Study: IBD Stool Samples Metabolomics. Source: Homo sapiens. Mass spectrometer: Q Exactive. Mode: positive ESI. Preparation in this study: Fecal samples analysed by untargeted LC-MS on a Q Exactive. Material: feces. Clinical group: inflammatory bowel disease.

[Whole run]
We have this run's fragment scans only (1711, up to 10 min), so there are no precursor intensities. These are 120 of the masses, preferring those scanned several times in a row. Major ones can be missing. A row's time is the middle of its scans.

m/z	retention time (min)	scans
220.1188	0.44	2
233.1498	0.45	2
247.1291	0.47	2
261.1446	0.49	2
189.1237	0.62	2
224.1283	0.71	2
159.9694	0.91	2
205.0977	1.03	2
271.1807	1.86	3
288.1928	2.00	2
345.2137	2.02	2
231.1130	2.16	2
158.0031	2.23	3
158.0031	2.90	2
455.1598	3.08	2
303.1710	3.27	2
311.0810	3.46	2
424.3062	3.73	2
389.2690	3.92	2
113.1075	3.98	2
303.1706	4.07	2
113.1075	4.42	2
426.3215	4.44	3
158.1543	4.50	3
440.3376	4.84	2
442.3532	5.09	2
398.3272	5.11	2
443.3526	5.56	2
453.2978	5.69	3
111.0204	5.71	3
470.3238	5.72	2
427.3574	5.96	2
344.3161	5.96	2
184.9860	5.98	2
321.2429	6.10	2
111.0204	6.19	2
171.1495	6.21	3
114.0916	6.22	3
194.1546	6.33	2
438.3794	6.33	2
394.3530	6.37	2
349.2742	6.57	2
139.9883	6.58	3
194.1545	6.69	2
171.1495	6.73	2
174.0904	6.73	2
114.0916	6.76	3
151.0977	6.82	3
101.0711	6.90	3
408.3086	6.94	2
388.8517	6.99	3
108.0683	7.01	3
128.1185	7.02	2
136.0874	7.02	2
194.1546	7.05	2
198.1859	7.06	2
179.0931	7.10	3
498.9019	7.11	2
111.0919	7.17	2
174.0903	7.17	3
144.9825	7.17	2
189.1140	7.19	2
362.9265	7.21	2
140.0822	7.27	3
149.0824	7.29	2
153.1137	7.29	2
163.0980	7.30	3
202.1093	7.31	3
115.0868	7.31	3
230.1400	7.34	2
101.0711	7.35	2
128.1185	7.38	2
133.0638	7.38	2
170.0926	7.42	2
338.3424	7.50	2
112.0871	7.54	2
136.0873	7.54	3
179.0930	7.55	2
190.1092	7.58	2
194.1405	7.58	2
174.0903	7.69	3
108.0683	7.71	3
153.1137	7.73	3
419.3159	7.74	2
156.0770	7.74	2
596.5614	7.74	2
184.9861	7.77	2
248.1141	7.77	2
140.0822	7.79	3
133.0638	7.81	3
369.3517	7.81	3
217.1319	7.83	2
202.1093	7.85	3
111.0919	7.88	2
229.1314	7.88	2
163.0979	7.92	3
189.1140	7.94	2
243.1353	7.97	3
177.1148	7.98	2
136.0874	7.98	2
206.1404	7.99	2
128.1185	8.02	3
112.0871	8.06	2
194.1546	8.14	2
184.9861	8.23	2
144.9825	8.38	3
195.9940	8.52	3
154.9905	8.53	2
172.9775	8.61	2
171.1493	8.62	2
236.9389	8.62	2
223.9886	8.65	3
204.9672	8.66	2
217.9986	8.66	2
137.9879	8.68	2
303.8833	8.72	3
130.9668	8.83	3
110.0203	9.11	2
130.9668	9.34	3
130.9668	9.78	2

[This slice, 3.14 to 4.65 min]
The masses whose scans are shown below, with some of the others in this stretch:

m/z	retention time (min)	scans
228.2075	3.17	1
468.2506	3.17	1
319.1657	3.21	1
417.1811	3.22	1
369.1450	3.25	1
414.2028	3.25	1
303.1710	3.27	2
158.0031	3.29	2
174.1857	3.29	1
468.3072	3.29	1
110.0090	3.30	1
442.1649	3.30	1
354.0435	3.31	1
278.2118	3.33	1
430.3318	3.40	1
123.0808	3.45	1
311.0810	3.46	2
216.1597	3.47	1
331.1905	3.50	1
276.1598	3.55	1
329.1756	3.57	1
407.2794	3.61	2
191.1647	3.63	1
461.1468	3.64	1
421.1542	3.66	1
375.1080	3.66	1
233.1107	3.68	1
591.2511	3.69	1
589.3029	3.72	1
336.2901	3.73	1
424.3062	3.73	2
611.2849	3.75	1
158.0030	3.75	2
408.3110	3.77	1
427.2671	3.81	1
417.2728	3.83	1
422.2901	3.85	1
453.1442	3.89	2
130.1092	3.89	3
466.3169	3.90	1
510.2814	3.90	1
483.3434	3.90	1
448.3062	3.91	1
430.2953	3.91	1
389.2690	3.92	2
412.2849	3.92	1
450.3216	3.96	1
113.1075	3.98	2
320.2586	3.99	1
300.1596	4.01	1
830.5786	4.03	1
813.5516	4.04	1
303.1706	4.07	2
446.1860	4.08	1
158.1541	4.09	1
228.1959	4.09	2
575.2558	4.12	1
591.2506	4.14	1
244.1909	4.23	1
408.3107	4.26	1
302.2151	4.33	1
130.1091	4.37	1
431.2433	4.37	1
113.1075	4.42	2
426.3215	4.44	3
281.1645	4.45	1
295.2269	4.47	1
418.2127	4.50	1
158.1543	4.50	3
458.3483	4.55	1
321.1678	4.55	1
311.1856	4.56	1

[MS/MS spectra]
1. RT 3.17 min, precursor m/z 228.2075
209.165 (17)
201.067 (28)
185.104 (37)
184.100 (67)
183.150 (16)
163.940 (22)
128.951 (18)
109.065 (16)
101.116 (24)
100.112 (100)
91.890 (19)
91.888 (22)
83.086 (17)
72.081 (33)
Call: Precursor loses C2H7N to 183.150. Low-mass fragments fit 100.112 C6H14N+, 83.086 C6H11+, 72.081 C4H10N+.

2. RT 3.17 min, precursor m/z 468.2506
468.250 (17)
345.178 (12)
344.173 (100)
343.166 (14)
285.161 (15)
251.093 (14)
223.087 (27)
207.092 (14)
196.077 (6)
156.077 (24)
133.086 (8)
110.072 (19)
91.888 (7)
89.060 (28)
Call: Tentative composition C26H34N3O5+. This scan alone may not settle the call. (p = 0.73).
Peak assignments:
468.250: C26H34N3O5+ precursor
344.173: C19H24N2O4+•
343.166: C19H23N2O4+
285.161: C17H21N2O2+
223.087: C14H11N2O+
207.092: C14H11N2+
196.077: C13H10NO+
156.077: C6H10N3O2+
110.072: C5H8N3+

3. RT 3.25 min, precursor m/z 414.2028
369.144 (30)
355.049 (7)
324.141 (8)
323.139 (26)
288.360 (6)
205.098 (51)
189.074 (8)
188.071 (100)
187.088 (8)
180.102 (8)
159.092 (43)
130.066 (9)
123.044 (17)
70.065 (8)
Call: Composition C22H28N3O5+; not identified further. (p = 0.93).
Peak assignments:
369.144: C20H21N2O5+ (loss of C2H7N)
323.139: C19H19N2O3+ (loss of C3H9NO2)
205.098: C11H13N2O2+
188.071: C11H10NO2+
187.088: C11H11N2O+
180.102: C10H14NO2+
159.092: C10H11N2+
130.066: C9H8N+
123.044: C7H7O2+
70.065: C4H8N+

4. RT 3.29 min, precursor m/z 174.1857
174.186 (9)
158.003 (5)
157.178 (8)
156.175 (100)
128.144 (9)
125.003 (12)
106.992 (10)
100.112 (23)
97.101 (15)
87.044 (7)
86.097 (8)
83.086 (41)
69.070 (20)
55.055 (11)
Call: Ion C10H24NO+, likely [M+H]+ of C10H23NO; structure open. (p = 0.96).
Peak assignments:
174.186: C10H24NO+ precursor
156.175: C10H22N+ (loss of H2O)
128.144: C8H18N+ (loss of C2H6O)
100.112: C6H14N+ (loss of C4H10O)
97.101: C7H13+
86.097: C5H12N+ (loss of C5H12O)
83.086: C6H11+
69.070: C5H9+
55.055: C4H7+

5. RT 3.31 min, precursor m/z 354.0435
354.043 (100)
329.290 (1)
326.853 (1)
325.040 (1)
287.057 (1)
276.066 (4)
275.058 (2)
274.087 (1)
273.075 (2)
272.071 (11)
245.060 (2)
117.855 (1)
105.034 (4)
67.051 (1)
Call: Ion C18H12NO5S+, likely [M+H]+ of C18H11NO5S; structure open. (p = 0.94).
Peak assignments:
354.043: C18H12NO5S+ precursor
276.066: C17H10NO3+ (loss of CH2O2S)
275.058: C17H9NO3+•
274.087: C18H12NO2+ (loss of SO3)
272.071: C18H10NO2+ (loss of H2O3S)
245.060: C17H9O2+
105.034: C7H5O+
Possible structures for C18H11NO5S [M+H]+ (probability):
2-(1,3-dioxoinden-2-yl)quinoline-8-sulfonic acid, O=C1c2ccccc2C(=O)C1c1ccc2cccc(S(=O)(=O)O)c2n1 (34%)
9-hydroxy-3-oxo-1-phenylbenzo[f]isoindole-4-sulfonic acid, O=C1N=C(c2ccccc2)c2c1c(S(=O)(=O)O)c1ccccc1c2O (8%)
2-(1,3-dioxoinden-2-yl)quinoline-6-sulfonic acid, O=C1c2ccccc2C(=O)C1c1ccc2cc(S(=O)(=O)O)ccc2n1 (5%)
something else (53%)

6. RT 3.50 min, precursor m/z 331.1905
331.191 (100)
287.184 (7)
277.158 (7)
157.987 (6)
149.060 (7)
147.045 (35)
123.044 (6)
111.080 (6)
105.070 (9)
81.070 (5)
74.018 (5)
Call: Composition C20H27O4+; not identified further. (p = 0.99).
Peak assignments:
331.191: C20H27O4+ precursor
149.060: C9H9O2+
147.045: C9H7O2+
123.044: C7H7O2+
111.080: C7H11O+
105.070: C8H9+
81.070: C6H9+

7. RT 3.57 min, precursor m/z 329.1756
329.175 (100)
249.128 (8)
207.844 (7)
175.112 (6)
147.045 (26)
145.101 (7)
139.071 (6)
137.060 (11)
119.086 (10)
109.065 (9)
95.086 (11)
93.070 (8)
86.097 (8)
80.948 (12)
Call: Low-mass fragments fit 145.101 C11H13+, 137.060 C8H9O2+, 119.086 C9H11+, 109.065 C7H9O+, 95.086 C7H11+, 93.070 C7H9+, 86.097 C5H12N+. Possible markers: 86.097 (leucine or isoleucine immonium).

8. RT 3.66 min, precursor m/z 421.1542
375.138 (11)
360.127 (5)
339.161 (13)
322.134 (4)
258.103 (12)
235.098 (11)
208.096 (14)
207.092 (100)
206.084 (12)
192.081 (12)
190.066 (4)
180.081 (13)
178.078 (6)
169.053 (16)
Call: Neutral formula C22H21ClN6O ([M+H]+); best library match Losartan Carboxaldehyde, SMILES C(CCC)c1nc(Cl)c(C=O)n1Cc1ccc(-c2ccccc2-c2nn[nH]n2)cc1. Regioisomers cannot be ruled out by MS2. (Organoheterocyclic compounds / Azoles).
Peak assignments:
339.161: C22H19N4+ (loss of H3ClN2O)
258.103: C17H12N3+
235.098: C14H11N4+ (piece *Cc1ccc(-c2ccccc2-c2nn[nH]n2)cc1)
207.092: C14H11N2+
206.084: C14H10N2+•
192.081: C14H10N+
190.066: C14H8N+
180.081: C13H10N+
169.053: C8H10ClN2+

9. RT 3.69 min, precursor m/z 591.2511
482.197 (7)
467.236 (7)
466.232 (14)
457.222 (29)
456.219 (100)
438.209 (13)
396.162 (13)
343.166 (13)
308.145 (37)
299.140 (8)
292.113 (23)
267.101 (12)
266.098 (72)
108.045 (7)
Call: Ion C33H36FN2O7+, likely [M+H]+ of C33H35FN2O7; structure open. (p = 0.98).
Peak assignments:
466.232: C32H31FO2+•
438.209: C26H29FNO4+
396.162: C23H23FNO4+

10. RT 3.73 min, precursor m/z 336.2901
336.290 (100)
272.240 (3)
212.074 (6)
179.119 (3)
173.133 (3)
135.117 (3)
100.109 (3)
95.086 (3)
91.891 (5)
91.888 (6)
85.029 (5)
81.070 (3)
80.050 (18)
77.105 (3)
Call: Composition C21H38NO2+; not identified further. (p = 0.97).
Peak assignments:
336.290: C21H38NO2+ precursor
173.133: C13H17+
135.117: C10H15+
95.086: C7H11+
85.029: C4H5O2+
81.070: C6H9+
80.050: C5H6N+

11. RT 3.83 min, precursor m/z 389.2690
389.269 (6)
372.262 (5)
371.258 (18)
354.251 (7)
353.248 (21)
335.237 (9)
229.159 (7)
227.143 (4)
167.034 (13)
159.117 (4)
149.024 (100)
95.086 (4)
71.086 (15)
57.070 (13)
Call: Composition C24H37O4+; not identified further. (p = 1.00). Class: Steroids and steroid derivatives. Possibly formed in the source.
Peak assignments:
389.269: C24H37O4+ precursor
371.258: C24H35O3+ (loss of H2O)
353.248: C24H33O2+ (loss of 2 H2O)
335.237: C24H31O+ (loss of 3 H2O)
229.159: C16H21O+
227.143: C16H19O+
167.034: C8H7O4+
149.024: C8H5O3+
71.086: C5H11+
57.070: C4H9+

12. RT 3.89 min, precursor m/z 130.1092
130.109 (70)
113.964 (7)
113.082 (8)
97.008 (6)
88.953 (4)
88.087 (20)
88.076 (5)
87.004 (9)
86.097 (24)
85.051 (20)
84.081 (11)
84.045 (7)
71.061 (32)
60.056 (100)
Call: Ion C4H12N5+, likely [M+H]+ of C4H11N5; structure open. (p = 0.99). Class: Organonitrogen compounds.
Peak assignments:
130.109: C4H12N5+ precursor
113.082: C4H9N4+ (loss of NH3)
88.087: C3H10N3+ (loss of CH2N2)
71.061: C3H7N2+ (loss of CH5N3)

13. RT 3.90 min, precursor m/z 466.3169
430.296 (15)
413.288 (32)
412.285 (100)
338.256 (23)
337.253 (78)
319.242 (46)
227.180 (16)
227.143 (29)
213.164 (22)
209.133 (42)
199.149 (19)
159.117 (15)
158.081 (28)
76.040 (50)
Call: Neutral formula C26H43NO6 ([M+H]+); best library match glycocholic acid, SMILES CC(CCC(=O)NCC(=O)O)C1CCC2C3C(O)CC4CC(O)CCC4(C)C3CC(O)C12C. A positional isomer or stereoisomer could give the same spectrum. Compound class: Steroids and steroid derivatives.
Peak assignments:
430.296: C26H40NO4+ (loss of 2 H2O)
412.285: C26H38NO3+ (loss of 3 H2O)
337.253: C24H33O+
319.242: C24H31+
227.180: C17H23+
227.143: C16H19O+
213.164: C16H21+
209.133: C16H17+
199.149: C15H19+
159.117: C12H15+
158.081: C7H12NO3+ (piece *C(C)CCC(=O)NCC(=O)O)
76.040: C2H6NO2+

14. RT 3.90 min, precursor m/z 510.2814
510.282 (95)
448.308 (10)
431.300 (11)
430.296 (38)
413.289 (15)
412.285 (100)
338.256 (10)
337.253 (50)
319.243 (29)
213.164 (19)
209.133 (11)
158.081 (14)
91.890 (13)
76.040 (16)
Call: Appears at about the same time as scan 13, and together they fit one molecule, C26H43NO6, as [M+H]+ there and [M+2Na-H]+ here. Without that clue: Low-mass fragments fit 158.081 C7H12NO3+, 76.040 C2H6NO2+.

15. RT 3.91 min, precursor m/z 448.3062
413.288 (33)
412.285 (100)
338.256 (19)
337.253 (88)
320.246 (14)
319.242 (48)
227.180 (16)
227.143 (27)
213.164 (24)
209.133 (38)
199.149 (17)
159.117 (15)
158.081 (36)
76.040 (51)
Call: Elutes with scan 13, and the two masses fit one molecule, C26H43NO6, as [M+H]+ there and [M+H-H2O]+ here. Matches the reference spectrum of glycocholic acid. Formula C26H43NO6, ion [M+H-H2O]+, structure CC(CCC(=O)NCC(=O)O)C1CCC2C3C(O)CC4CC(O)CCC4(C)C3CC(O)C12C. (Lipids and lipid-like molecules > Steroids and steroid derivatives).
Peak assignments:
412.285: C26H38NO3+ (loss of 2 H2O)
337.253: C24H33O+
319.242: C24H31+
227.180: C17H23+
227.143: C16H19O+
213.164: C16H21+
209.133: C16H17+
199.149: C15H19+
159.117: C12H15+
158.081: C7H12NO3+ (piece *C(C)CCC(=O)NCC(=O)O)
76.040: C2H6NO2+

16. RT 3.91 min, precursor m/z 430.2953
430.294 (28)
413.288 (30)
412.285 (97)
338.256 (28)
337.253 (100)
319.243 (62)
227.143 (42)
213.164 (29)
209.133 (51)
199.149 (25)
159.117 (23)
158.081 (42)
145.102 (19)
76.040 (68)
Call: Comes out with scan 13, and together they fit one molecule, C26H43NO6, as [M+H]+ there and [M+H-2H2O]+ here. That would make the ion C26H40NO4+.
Peak assignments:
430.294: C26H40NO4+ precursor
412.285: C26H38NO3+ (loss of H2O)
337.253: C24H33O+ (loss of C2H7NO3)
319.243: C24H31+
227.143: C16H19O+
213.164: C16H21+
209.133: C16H17+
199.149: C15H19+
159.117: C12H15+
158.081: C7H12NO3+
145.102: C11H13+
76.040: C2H6NO2+

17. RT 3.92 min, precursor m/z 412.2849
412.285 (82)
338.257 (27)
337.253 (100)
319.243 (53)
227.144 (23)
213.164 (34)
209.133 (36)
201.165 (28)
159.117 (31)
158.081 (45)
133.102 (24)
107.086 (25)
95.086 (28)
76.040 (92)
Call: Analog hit: Glycoursodeoxycholic acid | CC(CCC(=O)NCC(=O)O)C1CCC2C3C(O)CC4CC(O)CCC4(C)C3CCC12C | [M+H-2H2O]+ | delta -2.0157 | -H2. Ion formula C26H38NO3+. The formula is firmer than the structure.
Peak assignments:
412.285: C26H38NO3+ precursor
337.253: C24H33O+ (loss of C2H5NO2)
319.243: C24H31+ (loss of C2H7NO3)
227.144: C16H19O+
213.164: C16H21+
209.133: C16H17+
201.165: C15H21+
159.117: C12H15+
158.081: C7H12NO3+
133.102: C10H13+
107.086: C8H11+
95.086: C7H11+
76.040: C2H6NO2+

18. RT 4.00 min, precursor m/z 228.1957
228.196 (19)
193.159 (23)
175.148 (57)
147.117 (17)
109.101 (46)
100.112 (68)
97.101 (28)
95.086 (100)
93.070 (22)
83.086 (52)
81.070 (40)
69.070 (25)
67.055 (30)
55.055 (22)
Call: Composition C13H26NO2+; not identified further. (p = 1.00).
Peak assignments:
228.196: C13H26NO2+ precursor
193.159: C13H21O+ (loss of H2O + NH3)
175.148: C13H19+ (loss of 2 H2O + NH3)
147.117: C11H15+
109.101: C8H13+
100.112: C6H14N+
97.101: C7H13+
95.086: C7H11+
93.070: C7H9+
83.086: C6H11+
81.070: C6H9+
69.070: C5H9+
67.055: C5H7+
55.055: C4H7+

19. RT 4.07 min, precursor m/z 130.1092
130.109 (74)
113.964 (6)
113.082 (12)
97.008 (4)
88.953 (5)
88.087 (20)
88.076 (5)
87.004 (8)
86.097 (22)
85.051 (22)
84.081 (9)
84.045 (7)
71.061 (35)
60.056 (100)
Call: Ion C4H12N5+, likely [M+H]+ of C4H11N5; structure open. (p = 0.99). Class: Organonitrogen compounds.
Peak assignments:
130.109: C4H12N5+ precursor
113.082: C4H9N4+ (loss of NH3)
88.087: C3H10N3+ (loss of CH2N2)
71.061: C3H7N2+ (loss of CH5N3)

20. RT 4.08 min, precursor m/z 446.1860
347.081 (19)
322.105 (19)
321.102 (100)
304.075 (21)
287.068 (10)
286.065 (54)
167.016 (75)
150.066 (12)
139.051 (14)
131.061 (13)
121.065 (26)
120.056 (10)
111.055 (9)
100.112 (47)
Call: Ion C21H28N5O4S+, likely [M+H]+ of C21H27N5O4S; structure open. (p = 0.97). Class: Benzene and substituted derivatives.
Peak assignments:
347.081: C15H15N4O4S+ (loss of C6H13N)
321.102: C14H17N4O3S+
304.075: C14H14N3O3S+
286.065: C14H12N3O2S+
167.016: C8H7O2S+
150.066: C7H8N3O+
139.051: C6H7N2O2+
131.061: C8H7N2+
121.065: C8H9O+
120.056: C6H6N3+
111.055: C5H7N2O+
100.112: C6H14N+

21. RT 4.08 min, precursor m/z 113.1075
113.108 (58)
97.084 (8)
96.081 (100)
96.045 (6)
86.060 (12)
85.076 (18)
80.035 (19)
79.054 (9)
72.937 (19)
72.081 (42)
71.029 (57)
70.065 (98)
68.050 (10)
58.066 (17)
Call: Composition C6H13N2+; not identified further. (p = 1.00).
Peak assignments:
113.108: C6H13N2+ precursor
96.081: C6H10N+ (loss of NH3)
85.076: C4H9N2+ (loss of C2H4)
72.081: C4H10N+ (loss of C2H3N)
70.065: C4H8N+ (loss of C2H5N)
68.050: C4H6N+ (loss of C2H7N)
58.066: C3H8N+ (loss of C3H5N)

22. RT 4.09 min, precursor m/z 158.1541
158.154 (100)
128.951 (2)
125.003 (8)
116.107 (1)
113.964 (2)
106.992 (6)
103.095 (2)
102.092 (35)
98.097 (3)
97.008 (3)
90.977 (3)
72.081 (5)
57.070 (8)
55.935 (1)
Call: Composition C9H20NO+; not identified further. (p = 1.00).
Peak assignments:
158.154: C9H20NO+ precursor
116.107: C6H14NO+ (loss of C3H6)
102.092: C5H12NO+ (loss of C4H8)
98.097: C6H12N+ (loss of C3H8O)
72.081: C4H10N+ (loss of C5H10O)
57.070: C4H9+

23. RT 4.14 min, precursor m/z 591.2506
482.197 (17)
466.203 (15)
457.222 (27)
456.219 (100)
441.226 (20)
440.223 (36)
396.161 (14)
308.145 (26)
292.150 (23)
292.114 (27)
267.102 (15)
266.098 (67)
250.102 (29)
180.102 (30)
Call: Ion C33H36FN2O7+, likely [M+H]+ of C33H35FN2O7; structure open. (p = 0.96). Class: Pyrroles.
Peak assignments:
292.150: C20H19FN+
292.114: C19H15FNO+
250.102: C17H13FN+
180.102: C10H14NO2+

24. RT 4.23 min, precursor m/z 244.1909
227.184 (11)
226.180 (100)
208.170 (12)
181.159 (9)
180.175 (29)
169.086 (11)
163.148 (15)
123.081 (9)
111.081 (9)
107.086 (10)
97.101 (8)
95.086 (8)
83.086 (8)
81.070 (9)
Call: Ion C13H26NO3+, likely [M+H]+ of C13H25NO3; structure open. (p = 0.94). Class: Fatty Acyls.
Peak assignments:
226.180: C13H24NO2+ (loss of H2O)
208.170: C13H22NO+ (loss of 2 H2O)
181.159: C12H21O+ (loss of CH5NO2)
180.175: C12H22N+ (loss of CH2O2 + H2O)
163.148: C12H19+
123.081: C8H11O+
111.081: C7H11O+
107.086: C8H11+
97.101: C7H13+
95.086: C7H11+
83.086: C6H11+
81.070: C6H9+
Possible structures for C13H25NO3 [M+H]+ (probability):
13-amino-13-oxotridecanoic acid, NC(=O)CCCCCCCCCCCC(=O)O (in silico) (21%)
something else (79%)

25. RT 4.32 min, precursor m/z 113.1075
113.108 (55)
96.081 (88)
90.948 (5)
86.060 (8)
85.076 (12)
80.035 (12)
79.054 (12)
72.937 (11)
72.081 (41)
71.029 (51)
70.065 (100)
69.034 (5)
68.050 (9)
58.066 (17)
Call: Composition C6H13N2+; not identified further. (p = 1.00).
Peak assignments:
113.108: C6H13N2+ precursor
96.081: C6H10N+ (loss of NH3)
85.076: C4H9N2+ (loss of C2H4)
72.081: C4H10N+ (loss of C2H3N)
70.065: C4H8N+ (loss of C2H5N)
68.050: C4H6N+ (loss of C2H7N)
58.066: C3H8N+ (loss of C3H5N)

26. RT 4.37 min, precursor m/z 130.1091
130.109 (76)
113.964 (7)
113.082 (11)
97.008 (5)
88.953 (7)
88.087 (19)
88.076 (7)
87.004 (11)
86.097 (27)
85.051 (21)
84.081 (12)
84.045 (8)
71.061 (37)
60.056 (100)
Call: Ion C4H12N5+, likely [M+H]+ of C4H11N5; structure open. (p = 0.98). Class: Organonitrogen compounds.
Peak assignments:
130.109: C4H12N5+ precursor
113.082: C4H9N4+ (loss of NH3)
88.087: C3H10N3+ (loss of CH2N2)
71.061: C3H7N2+ (loss of CH5N3)

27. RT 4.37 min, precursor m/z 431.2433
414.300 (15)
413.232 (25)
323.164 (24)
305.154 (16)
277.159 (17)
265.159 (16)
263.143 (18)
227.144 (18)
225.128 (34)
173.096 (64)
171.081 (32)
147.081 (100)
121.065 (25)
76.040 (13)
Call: Budesonide, CCCC1OC2CC3C4CCC5=CC(=O)C=CC5(C)C4C(O)CC3(C)C2(C(=O)CO)O1 or a close isomer (C25H34O6, [M+H]+). (p = 0.90).
Peak assignments:
413.232: C25H33O5+ (loss of H2O)
265.159: C19H21O+
227.144: C16H19O+
225.128: C16H17O+
173.096: C12H13O+
171.081: C12H11O+
147.081: C10H11O+
121.065: C8H9O+
Possible structures for C25H34O6 [M+H]+ (probability):
Budesonide, CCCC1OC2CC3C4CCC5=CC(=O)C=CC5(C)C4C(O)CC3(C)C2(C(=O)CO)O1 (32%)
CCCC1OCC2(O)C(=O)C3(C)CC(O)C4C(CCC5=CC(=O)C=CC54C)C3CC2O1 (11%)
CCCC1OC2CC3C4CCC5=CC(=O)C=CC5(C)C4C(O)CC3(C)C(=O)C2(CO)O1 (8%)
CCCC1OC2(CC3C4CCC5=CC(=O)C=CC5(C)C4C(O)CC3(C)C2C(=O)CO)O1 (7%)
CC12C=CC(=O)C=C1CCC1C2C(O)CC2(C)C1CC1OCCCCOC12C(=O)CO (4%)
something else (38%)

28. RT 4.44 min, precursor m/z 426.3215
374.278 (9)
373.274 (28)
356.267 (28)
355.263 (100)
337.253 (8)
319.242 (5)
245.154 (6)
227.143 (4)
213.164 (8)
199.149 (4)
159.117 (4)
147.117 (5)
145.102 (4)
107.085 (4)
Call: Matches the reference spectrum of cholic acid. Formula C24H40O5, ion [M+NH4]+, structure CC(CCC(=O)O)C1CCC2C3C(O)CC4CC(O)CCC4(C)C3CC(O)C12C. Regioisomers cannot be ruled out by MS2. (Lipids and lipid-like molecules / Steroids and steroid derivatives).
Peak assignments:
373.274: C24H37O3+ (loss of 2 H2O + NH3)
355.263: C24H35O2+
337.253: C24H33O+
227.143: C16H19O+
213.164: C16H21+
199.149: C15H19+
159.117: C12H15+
147.117: C11H15+
145.102: C11H13+
107.085: C8H11+

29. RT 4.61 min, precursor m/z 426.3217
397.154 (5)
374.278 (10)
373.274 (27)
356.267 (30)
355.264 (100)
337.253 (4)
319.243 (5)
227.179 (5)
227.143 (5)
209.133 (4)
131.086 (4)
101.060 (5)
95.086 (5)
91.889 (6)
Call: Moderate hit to cholic acid, CC(CCC(=O)O)C1CCC2C3C(O)CC4CC(O)CCC4(C)C3CC(O)C12C; C24H40O5 as [M+NH4]+. The formula is firmer than the structure.
Peak assignments:
373.274: C24H37O3+ (loss of 2 H2O + NH3)
355.264: C24H35O2+
337.253: C24H33O+
227.179: C17H23+
227.143: C16H19O+
209.133: C16H17+
131.086: C10H11+
101.060: C5H9O2+
95.086: C7H11+

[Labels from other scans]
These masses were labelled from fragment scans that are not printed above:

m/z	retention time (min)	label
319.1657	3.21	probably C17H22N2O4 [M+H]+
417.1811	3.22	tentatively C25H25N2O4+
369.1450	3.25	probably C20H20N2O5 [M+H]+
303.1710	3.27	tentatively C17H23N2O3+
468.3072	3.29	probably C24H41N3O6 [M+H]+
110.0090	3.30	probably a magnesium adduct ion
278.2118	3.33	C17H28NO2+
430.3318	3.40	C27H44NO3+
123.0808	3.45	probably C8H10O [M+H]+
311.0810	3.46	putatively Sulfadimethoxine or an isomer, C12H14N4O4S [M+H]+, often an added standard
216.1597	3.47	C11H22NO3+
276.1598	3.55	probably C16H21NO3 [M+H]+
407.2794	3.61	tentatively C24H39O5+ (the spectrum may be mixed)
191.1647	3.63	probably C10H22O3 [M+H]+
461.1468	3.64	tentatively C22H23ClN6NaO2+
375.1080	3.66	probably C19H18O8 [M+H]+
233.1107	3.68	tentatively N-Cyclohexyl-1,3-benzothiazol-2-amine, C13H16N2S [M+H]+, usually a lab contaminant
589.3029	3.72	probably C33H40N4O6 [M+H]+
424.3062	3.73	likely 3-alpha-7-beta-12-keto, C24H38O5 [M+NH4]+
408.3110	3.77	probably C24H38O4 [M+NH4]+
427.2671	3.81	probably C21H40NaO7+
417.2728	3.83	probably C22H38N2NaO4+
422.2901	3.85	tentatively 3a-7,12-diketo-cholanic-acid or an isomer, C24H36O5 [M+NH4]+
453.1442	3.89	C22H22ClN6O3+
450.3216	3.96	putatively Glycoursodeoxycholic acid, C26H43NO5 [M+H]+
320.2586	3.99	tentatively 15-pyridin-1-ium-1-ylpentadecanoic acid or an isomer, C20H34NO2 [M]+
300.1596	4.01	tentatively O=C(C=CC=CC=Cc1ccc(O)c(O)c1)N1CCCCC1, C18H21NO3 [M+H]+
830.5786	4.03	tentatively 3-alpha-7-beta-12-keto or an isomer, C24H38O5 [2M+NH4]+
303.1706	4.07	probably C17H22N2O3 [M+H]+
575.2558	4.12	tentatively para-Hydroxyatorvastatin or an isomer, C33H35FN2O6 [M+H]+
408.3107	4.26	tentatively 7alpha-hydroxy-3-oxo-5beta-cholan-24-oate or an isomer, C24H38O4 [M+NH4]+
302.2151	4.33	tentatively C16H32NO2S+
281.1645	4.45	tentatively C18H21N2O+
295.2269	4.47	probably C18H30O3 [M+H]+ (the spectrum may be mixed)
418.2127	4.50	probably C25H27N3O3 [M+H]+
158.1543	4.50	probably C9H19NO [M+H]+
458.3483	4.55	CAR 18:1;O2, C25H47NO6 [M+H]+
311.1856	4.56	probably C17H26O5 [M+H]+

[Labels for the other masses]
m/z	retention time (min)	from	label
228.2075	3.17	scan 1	unknown
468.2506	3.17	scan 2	tentatively C26H34N3O5+
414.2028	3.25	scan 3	C22H28N3O5+
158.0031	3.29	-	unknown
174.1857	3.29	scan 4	probably C10H23NO [M+H]+
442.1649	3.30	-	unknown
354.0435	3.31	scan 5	probably C18H11NO5S [M+H]+
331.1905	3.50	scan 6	C20H27O4+
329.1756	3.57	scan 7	unknown
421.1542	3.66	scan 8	putatively Losartan Carboxaldehyde, C22H21ClN6O [M+H]+
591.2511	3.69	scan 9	probably C33H35FN2O7 [M+H]+
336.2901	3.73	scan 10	C21H38NO2+
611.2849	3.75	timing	probably [M+Na]+ of the molecule that gives 589.3029 (C33H40N4O6)
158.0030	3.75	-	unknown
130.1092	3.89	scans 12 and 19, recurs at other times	probably C4H11N5 [M+H]+ (perhaps background, or a peak's tail)
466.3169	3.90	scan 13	putatively glycocholic acid, C26H43NO6 [M+H]+
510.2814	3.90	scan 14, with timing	probably [M+2Na-H]+ of the molecule that gives 466.3169 (putatively glycocholic acid)
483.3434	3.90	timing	probably [M+NH4]+ of the molecule that gives 466.3169 (putatively glycocholic acid)
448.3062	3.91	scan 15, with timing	probably [M+H-H2O]+ of the molecule that gives 466.3169 (putatively glycocholic acid)
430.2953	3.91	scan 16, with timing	probably [M+H-2H2O]+ of the molecule that gives 466.3169 (putatively glycocholic acid)
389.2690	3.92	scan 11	C24H37O4+
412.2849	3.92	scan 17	C26H38NO3+
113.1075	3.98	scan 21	C6H13N2+
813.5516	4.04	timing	probably [2M+H]+ of the molecule that gives 830.5786 (tentatively 3-alpha-7-beta-12-keto or an isomer)
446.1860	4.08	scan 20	probably C21H27N5O4S [M+H]+
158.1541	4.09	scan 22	C9H20NO+
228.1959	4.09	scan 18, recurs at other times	C13H26NO2+ (perhaps background, or a peak's tail)
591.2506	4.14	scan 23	probably C33H35FN2O7 [M+H]+
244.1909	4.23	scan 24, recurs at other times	probably C13H25NO3 [M+H]+ (perhaps background, or a peak's tail)
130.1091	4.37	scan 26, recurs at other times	probably C4H11N5 [M+H]+ (perhaps background, or a peak's tail)
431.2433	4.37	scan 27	Budesonide or an isomer, C25H34O6 [M+H]+
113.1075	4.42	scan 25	C6H13N2+
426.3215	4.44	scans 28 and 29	putatively cholic acid, C24H40O5 [M+NH4]+
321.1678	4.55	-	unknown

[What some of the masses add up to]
- At 3.72 min, 2 masses probably come from one molecule, C33H40N4O6: 589.3029 [M+H]+ and 611.2849 [M+Na]+.
- At 3.90 min, 5 masses probably come from one molecule, putatively glycocholic acid (C26H43NO6): 466.3169 [M+H]+, 483.3434 [M+NH4]+, 448.3062 [M+H-H2O]+, 430.2953 [M+H-2H2O]+ and 510.2814 [M+2Na-H]+.
- At 4.03 min, 2 masses probably come from one molecule, tentatively 3-alpha-7-beta-12-keto or an isomer (C24H38O5): 830.5786 [2M+NH4]+ and 813.5516 [2M+H]+.